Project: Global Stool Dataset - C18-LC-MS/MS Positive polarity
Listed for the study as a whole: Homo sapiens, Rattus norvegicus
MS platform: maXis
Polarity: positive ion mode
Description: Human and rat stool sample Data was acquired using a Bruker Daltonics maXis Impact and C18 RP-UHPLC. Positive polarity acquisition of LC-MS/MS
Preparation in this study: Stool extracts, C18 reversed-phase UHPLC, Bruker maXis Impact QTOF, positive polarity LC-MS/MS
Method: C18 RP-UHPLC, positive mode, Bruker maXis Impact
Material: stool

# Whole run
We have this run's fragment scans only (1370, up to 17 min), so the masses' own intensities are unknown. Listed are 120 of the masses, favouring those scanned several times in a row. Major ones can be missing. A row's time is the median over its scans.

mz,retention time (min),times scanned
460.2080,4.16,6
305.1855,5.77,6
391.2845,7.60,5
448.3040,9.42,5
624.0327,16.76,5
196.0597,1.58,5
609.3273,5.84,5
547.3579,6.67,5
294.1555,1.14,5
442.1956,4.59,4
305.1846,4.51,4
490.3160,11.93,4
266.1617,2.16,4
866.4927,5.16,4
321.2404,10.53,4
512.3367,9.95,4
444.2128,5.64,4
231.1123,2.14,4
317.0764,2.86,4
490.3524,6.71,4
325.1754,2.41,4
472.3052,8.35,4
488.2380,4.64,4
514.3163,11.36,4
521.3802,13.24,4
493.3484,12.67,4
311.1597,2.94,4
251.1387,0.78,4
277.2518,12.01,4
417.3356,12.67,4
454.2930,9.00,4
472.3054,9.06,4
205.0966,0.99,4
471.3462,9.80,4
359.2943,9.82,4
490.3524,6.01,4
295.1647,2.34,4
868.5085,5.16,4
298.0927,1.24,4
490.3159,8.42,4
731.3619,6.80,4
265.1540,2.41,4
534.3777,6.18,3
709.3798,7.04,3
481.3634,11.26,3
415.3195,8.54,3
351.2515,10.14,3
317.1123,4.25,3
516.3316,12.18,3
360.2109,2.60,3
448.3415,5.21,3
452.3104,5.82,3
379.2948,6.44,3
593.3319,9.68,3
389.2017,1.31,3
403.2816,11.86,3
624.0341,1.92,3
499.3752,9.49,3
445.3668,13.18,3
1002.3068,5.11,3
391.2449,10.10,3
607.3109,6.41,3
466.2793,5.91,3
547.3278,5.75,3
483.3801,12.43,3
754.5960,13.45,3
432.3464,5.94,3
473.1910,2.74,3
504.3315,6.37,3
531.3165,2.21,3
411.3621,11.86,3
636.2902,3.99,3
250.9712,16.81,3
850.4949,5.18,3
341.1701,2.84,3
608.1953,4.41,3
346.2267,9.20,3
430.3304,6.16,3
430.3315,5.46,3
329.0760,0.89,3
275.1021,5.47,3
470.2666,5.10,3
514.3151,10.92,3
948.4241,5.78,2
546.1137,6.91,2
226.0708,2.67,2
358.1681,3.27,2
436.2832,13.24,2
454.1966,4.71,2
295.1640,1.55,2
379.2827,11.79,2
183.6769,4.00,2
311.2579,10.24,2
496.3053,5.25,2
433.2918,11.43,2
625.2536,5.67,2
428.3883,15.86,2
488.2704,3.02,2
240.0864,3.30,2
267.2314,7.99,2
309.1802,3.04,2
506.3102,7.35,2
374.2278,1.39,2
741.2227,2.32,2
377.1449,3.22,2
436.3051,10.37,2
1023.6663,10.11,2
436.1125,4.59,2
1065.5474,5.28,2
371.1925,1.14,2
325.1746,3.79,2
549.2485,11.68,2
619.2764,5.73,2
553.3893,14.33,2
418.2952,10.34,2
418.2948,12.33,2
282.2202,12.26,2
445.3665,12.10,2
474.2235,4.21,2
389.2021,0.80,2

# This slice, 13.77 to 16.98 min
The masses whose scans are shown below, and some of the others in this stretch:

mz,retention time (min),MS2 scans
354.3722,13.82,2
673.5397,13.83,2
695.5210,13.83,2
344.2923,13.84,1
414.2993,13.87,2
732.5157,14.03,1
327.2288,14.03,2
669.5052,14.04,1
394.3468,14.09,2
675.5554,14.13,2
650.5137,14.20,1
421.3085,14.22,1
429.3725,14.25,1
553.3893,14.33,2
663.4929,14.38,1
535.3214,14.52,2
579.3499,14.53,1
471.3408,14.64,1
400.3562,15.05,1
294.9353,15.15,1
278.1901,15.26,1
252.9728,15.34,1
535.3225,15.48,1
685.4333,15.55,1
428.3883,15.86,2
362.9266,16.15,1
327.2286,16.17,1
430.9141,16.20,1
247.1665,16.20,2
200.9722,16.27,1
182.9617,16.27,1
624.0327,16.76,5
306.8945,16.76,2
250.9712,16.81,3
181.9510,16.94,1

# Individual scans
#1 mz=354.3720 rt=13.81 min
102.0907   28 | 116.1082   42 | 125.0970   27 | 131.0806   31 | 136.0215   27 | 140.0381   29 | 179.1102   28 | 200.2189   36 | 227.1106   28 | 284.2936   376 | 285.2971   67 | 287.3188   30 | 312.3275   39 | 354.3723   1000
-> Likely formula C23H47NO ([M+H]+, ion C23H48NO+). Class: Fatty Acyls.
Assigned peaks: 102.0907 = C5H12NO+; 284.2936 = C18H38NO+ loss of C5H10; 354.3723 = precursor

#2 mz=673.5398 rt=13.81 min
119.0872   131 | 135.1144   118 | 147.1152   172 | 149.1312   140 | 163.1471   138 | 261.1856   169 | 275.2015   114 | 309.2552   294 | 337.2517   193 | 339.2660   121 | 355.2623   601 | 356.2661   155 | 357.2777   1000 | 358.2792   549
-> Tentatively CCCCCCCCC=CCCCCCCCC(=O)OC1CCC2(C)C(C1)CC(O)C1C2CC(O)C2(C)C(C(C)CCC(=O)O)CCC12 or a related isomer (C42H72O6, [M+H]+). A better scan would help confirm this.
Assigned peaks: 149.1312 = C11H17+; 163.1471 = C12H19+; 309.2552 = C23H33+; 337.2517 = C24H33O+; 339.2660 = C24H35O+; 355.2623 = C24H35O2+; 357.2777 = C24H37O2+

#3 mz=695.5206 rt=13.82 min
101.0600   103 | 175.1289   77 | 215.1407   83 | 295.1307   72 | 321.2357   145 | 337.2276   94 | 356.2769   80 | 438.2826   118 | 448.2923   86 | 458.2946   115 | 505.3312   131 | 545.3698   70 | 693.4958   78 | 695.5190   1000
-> Comes out with scan 2, and together they fit one molecule, C42H72O6, as [M+H]+ there and [M+Na]+ here. So this ion is probably C42H72NaO6+.

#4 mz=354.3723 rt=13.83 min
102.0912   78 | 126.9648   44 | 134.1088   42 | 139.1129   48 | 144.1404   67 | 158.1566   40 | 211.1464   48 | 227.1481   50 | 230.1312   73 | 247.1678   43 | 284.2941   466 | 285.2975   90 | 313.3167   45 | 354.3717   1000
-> Likely formula C23H47NO ([M+H]+, ion C23H48NO+).
Ranked candidates for C23H47NO [M+H]+: N-(3-methylbutyl)octadecanamide, CCCCCCCCCCCCCCCCCC(=O)NCCC(C)C 0.04; amylamine-C18:0, CCCCCCCCCCCCCCCCCC(=O)NCCCCC 0.04; N-undecyldodecanamide, CCCCCCCCCCCNC(=O)CCCCCCCCCCC 0.04; something else 0.88
Assigned peaks: 102.0912 = C5H12NO+; 284.2941 = C18H38NO+ loss of C5H10; 354.3717 = precursor

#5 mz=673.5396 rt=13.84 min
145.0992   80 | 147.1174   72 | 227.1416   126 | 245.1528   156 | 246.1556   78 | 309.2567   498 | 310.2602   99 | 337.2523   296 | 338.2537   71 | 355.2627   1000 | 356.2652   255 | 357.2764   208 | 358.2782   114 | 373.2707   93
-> Likely formula C42H72O6 ([M+H]+, ion C42H73O6+).
Ranked candidates for C42H72O6 [M+H]+: CCCCCCC(O)CCCCCCCCCCC(=O)OC1CCC2(C)C(CCC3C2CC(=O)C2(C)C(C(C)CCC(=O)O)CCC32)C1 (in silico) 0.09; CCCCCCCCC=CCCCCCCCC(=O)OC1CCC2(C)C(C1)CC(O)C1C2CC(O)C2(C)C(C(C)CCC(=O)O)CCC12 0.07; something else 0.84
Assigned peaks: 227.1416 = C16H19O+; 245.1528 = C16H21O2+; 309.2567 = C23H33+; 337.2523 = C24H33O+; 355.2627 = C24H35O2+; 357.2764 = C24H37O2+; 373.2707 = C24H37O3+

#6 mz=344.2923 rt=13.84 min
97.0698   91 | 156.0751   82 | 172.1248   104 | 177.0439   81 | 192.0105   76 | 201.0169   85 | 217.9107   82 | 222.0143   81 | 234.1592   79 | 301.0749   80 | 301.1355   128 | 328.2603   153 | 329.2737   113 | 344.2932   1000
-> Ion formula probably C23H38NO+. A better scan would help confirm this.

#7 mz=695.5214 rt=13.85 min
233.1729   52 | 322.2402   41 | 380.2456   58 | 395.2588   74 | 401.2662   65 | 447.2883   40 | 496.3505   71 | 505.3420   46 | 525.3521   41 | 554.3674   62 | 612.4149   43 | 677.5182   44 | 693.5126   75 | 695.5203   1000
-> Elutes with scan 2, and the two masses fit one molecule, C42H72O6, as [M+H]+ there and [M+Na]+ here. The ion is then C42H72NaO6+.

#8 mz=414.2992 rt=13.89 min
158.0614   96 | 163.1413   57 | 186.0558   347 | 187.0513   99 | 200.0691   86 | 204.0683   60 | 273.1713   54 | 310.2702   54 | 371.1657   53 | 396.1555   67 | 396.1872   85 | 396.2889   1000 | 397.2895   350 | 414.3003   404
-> Ion formula probably C26H40NO3+.
Assigned peaks: 200.0691 = C12H10NO2+; 396.2889 = C26H38NO2+ loss of H2O; 414.3003 = precursor

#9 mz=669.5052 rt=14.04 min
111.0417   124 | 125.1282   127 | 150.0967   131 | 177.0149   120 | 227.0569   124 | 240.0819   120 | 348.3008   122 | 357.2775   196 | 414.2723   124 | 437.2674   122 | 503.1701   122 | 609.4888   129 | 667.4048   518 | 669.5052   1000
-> Ion formula probably C40H70NaO6+. Another ion of the same compound would help confirm this.

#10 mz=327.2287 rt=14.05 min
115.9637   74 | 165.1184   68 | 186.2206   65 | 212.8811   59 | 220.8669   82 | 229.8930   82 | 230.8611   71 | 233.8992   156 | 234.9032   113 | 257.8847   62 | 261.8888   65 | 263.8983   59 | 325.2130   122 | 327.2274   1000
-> Ion formula probably C20H32NaO2+.

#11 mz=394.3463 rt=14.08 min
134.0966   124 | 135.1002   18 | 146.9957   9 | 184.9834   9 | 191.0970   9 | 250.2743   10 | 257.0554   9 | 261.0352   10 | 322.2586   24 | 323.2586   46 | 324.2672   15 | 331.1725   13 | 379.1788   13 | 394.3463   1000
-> Tentatively DODPA, CC(C)(C)CC(C)(C)c1ccc(Nc2ccc(C(C)(C)CC(C)(C)C)cc2)cc1 (C28H43N, [M+H]+). Class: Benzene and substituted derivatives.
Ranked candidates for C28H43N [M+H]+: DODPA, CC(C)(C)CC(C)(C)c1ccc(Nc2ccc(C(C)(C)CC(C)(C)C)cc2)cc1 0.52; CCC(C)CC(C)(C)c1ccc(Nc2ccc(C(C)(C)CC(C)(C)C)cc2)cc1 0.04; something else 0.44
Assigned peaks: 134.0966 = C9H12N+; 323.2586 = C23H33N+•; 324.2672 = C23H34N+ loss of C5H10; 394.3463 = precursor

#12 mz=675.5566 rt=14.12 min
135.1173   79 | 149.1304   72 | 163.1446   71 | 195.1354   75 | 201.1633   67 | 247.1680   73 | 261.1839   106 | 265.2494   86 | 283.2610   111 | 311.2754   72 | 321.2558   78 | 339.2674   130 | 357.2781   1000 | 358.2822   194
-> The ion is C42H75O6+. Class: Steroids and steroid derivatives.
Assigned peaks: 135.1173 = C10H15+; 201.1633 = C15H21+; 247.1680 = C16H23O2+; 261.1839 = C17H25O2+; 283.2610 = C18H35O2+; 321.2558 = C24H33+; 339.2674 = C24H35O+; 357.2781 = C24H37O2+

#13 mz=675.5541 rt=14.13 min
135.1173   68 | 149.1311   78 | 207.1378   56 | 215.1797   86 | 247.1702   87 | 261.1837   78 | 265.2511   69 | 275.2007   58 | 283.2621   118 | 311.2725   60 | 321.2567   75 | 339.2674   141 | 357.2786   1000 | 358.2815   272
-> The ion is C42H75O6+. Class: Steroids and steroid derivatives.
Assigned peaks: 135.1173 = C10H15+; 149.1311 = C11H17+; 207.1378 = C13H19O2+; 215.1797 = C16H23+; 261.1837 = C17H25O2+; 265.2511 = C18H33O+; 275.2007 = C18H27O2+; 283.2621 = C18H35O2+; 311.2725 = C23H35+; 321.2567 = C24H33+; 339.2674 = C24H35O+; 357.2786 = C24H37O2+

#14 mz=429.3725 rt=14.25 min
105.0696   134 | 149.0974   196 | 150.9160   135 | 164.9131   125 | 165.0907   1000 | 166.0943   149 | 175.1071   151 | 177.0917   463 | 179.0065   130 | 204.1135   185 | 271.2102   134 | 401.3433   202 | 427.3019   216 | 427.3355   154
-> Ion formula probably C29H49O2+. Some main peaks are unassigned, so the spectrum may be mixed.

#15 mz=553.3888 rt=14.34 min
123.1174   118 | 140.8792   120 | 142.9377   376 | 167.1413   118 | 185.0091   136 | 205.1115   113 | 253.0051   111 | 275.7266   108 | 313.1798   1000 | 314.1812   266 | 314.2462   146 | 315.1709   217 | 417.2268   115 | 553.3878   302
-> Ion formula probably C30H58NaO5S+. A better scan would help confirm this.

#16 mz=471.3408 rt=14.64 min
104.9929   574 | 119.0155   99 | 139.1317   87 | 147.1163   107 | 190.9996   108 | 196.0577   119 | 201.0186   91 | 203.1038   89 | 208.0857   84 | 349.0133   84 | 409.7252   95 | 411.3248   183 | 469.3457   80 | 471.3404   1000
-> Fragments with one fitting formula: 147.1163 C11H15+.

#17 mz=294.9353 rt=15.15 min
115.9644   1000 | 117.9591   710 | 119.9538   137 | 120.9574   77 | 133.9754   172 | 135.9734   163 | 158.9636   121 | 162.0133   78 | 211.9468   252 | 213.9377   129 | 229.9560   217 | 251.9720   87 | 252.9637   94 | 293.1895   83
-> Reads as inorganic or metal-containing ion.

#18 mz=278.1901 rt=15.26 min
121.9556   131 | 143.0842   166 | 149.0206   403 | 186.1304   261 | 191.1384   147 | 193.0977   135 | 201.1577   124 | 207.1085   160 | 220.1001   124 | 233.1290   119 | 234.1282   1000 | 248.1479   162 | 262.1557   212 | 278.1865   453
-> Ion formula probably C20H24N+. Some main peaks are unassigned, so the spectrum may be mixed.

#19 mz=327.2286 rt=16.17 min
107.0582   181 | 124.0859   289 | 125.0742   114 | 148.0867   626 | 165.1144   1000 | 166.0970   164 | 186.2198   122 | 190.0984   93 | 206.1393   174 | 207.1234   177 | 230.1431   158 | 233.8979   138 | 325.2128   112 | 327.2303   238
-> Fragments with one fitting formula: 124.0859 C6H10N3+.

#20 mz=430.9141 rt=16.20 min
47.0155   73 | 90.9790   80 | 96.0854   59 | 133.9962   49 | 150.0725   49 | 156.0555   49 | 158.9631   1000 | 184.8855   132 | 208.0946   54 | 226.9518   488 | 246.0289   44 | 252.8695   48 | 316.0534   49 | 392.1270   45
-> Reads as salt cluster ion. A better scan would help confirm this.

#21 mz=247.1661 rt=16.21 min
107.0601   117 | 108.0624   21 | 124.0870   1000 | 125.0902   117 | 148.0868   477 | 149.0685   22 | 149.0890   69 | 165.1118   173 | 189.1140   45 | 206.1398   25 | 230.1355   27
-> Ion formula probably C12H19N6+. A better scan would help confirm this.
Assigned peaks: 107.0601 = C6H7N2+; 124.0870 = C6H10N3+; 148.0868 = C8H10N3+ loss of C4H9N3

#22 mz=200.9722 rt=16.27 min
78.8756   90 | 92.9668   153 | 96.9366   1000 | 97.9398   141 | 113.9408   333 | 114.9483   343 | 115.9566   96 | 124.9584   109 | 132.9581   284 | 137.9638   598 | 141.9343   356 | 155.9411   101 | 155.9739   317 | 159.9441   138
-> Reads as inorganic or metal-containing ion.

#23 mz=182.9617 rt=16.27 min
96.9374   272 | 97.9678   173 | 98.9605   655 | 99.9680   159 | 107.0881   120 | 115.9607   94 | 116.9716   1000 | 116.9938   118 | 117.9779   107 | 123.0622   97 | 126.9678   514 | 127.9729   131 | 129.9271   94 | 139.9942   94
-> Reads as inorganic or metal-containing ion.

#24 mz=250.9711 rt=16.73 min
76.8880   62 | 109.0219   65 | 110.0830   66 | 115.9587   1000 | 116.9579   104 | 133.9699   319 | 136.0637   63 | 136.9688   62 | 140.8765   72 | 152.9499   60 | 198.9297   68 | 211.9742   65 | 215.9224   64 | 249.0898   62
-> Reads as inorganic or metal-containing ion.

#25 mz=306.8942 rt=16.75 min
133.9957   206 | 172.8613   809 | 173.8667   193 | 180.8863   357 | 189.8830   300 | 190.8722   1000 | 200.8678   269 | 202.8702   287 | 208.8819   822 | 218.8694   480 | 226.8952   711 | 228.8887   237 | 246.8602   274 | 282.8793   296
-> Reads as inorganic or metal-containing ion.

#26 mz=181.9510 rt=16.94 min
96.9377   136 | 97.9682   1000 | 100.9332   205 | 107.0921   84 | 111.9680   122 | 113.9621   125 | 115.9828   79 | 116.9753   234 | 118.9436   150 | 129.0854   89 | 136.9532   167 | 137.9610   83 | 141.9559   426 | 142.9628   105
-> Reads as inorganic or metal-containing ion.

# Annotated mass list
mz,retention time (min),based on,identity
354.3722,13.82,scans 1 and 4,probably C23H47NO [M+H]+
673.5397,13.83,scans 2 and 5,"tentatively CCCCCCCCC=CCCCCCCCC(=O)OC1CCC2(C)C(C1)CC(O)C1C2CC(O)C2(C)C(C(C)CCC(=O)O)CCC12 or an isomer, C42H72O6 [M+H]+"
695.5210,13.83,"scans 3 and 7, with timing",probably [M+Na]+ of the molecule that gives 673.5397 (C42H72O6)
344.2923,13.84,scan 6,tentatively C23H38NO+
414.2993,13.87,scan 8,tentatively C26H40NO3+
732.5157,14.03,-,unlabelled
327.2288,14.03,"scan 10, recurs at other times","tentatively C20H32NaO2+ (perhaps background, or a peak's tail)"
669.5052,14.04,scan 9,tentatively C40H70NaO6+
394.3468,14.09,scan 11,"tentatively DODPA, C28H43N [M+H]+, usually a lab contaminant"
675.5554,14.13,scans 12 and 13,C42H75O6+
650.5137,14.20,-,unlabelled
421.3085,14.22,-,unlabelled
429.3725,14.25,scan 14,tentatively C29H49O2+ (the spectrum may be mixed)
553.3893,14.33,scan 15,tentatively C30H58NaO5S+
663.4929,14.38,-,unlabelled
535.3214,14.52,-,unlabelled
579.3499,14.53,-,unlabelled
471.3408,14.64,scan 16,unlabelled
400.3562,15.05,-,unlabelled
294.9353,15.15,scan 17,probably an inorganic or metal-containing ion
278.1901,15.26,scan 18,tentatively C20H24N+ (the spectrum may be mixed)
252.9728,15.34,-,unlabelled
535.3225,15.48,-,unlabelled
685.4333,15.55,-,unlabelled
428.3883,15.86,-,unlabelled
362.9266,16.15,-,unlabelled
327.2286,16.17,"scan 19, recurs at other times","unlabelled (perhaps background, or a peak's tail)"
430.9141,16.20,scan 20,probably a salt cluster ion
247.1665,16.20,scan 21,tentatively C12H19N6+
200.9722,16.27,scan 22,probably an inorganic or metal-containing ion
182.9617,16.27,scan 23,probably an inorganic or metal-containing ion
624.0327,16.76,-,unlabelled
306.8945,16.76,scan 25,probably an inorganic or metal-containing ion
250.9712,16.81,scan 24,probably an inorganic or metal-containing ion
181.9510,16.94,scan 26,probably an inorganic or metal-containing ion

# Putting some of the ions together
- At 13.83 min, 2 masses probably come from one molecule, tentatively CCCCCCCCC=CCCCCCCCC(=O)OC1CCC2(C)C(C1)CC(O)C1C2CC(O)C2(C)C(C(C)CCC(=O)O)CCC12 or an isomer (C42H72O6): 673.5397 [M+H]+ and 695.5210 [M+Na]+.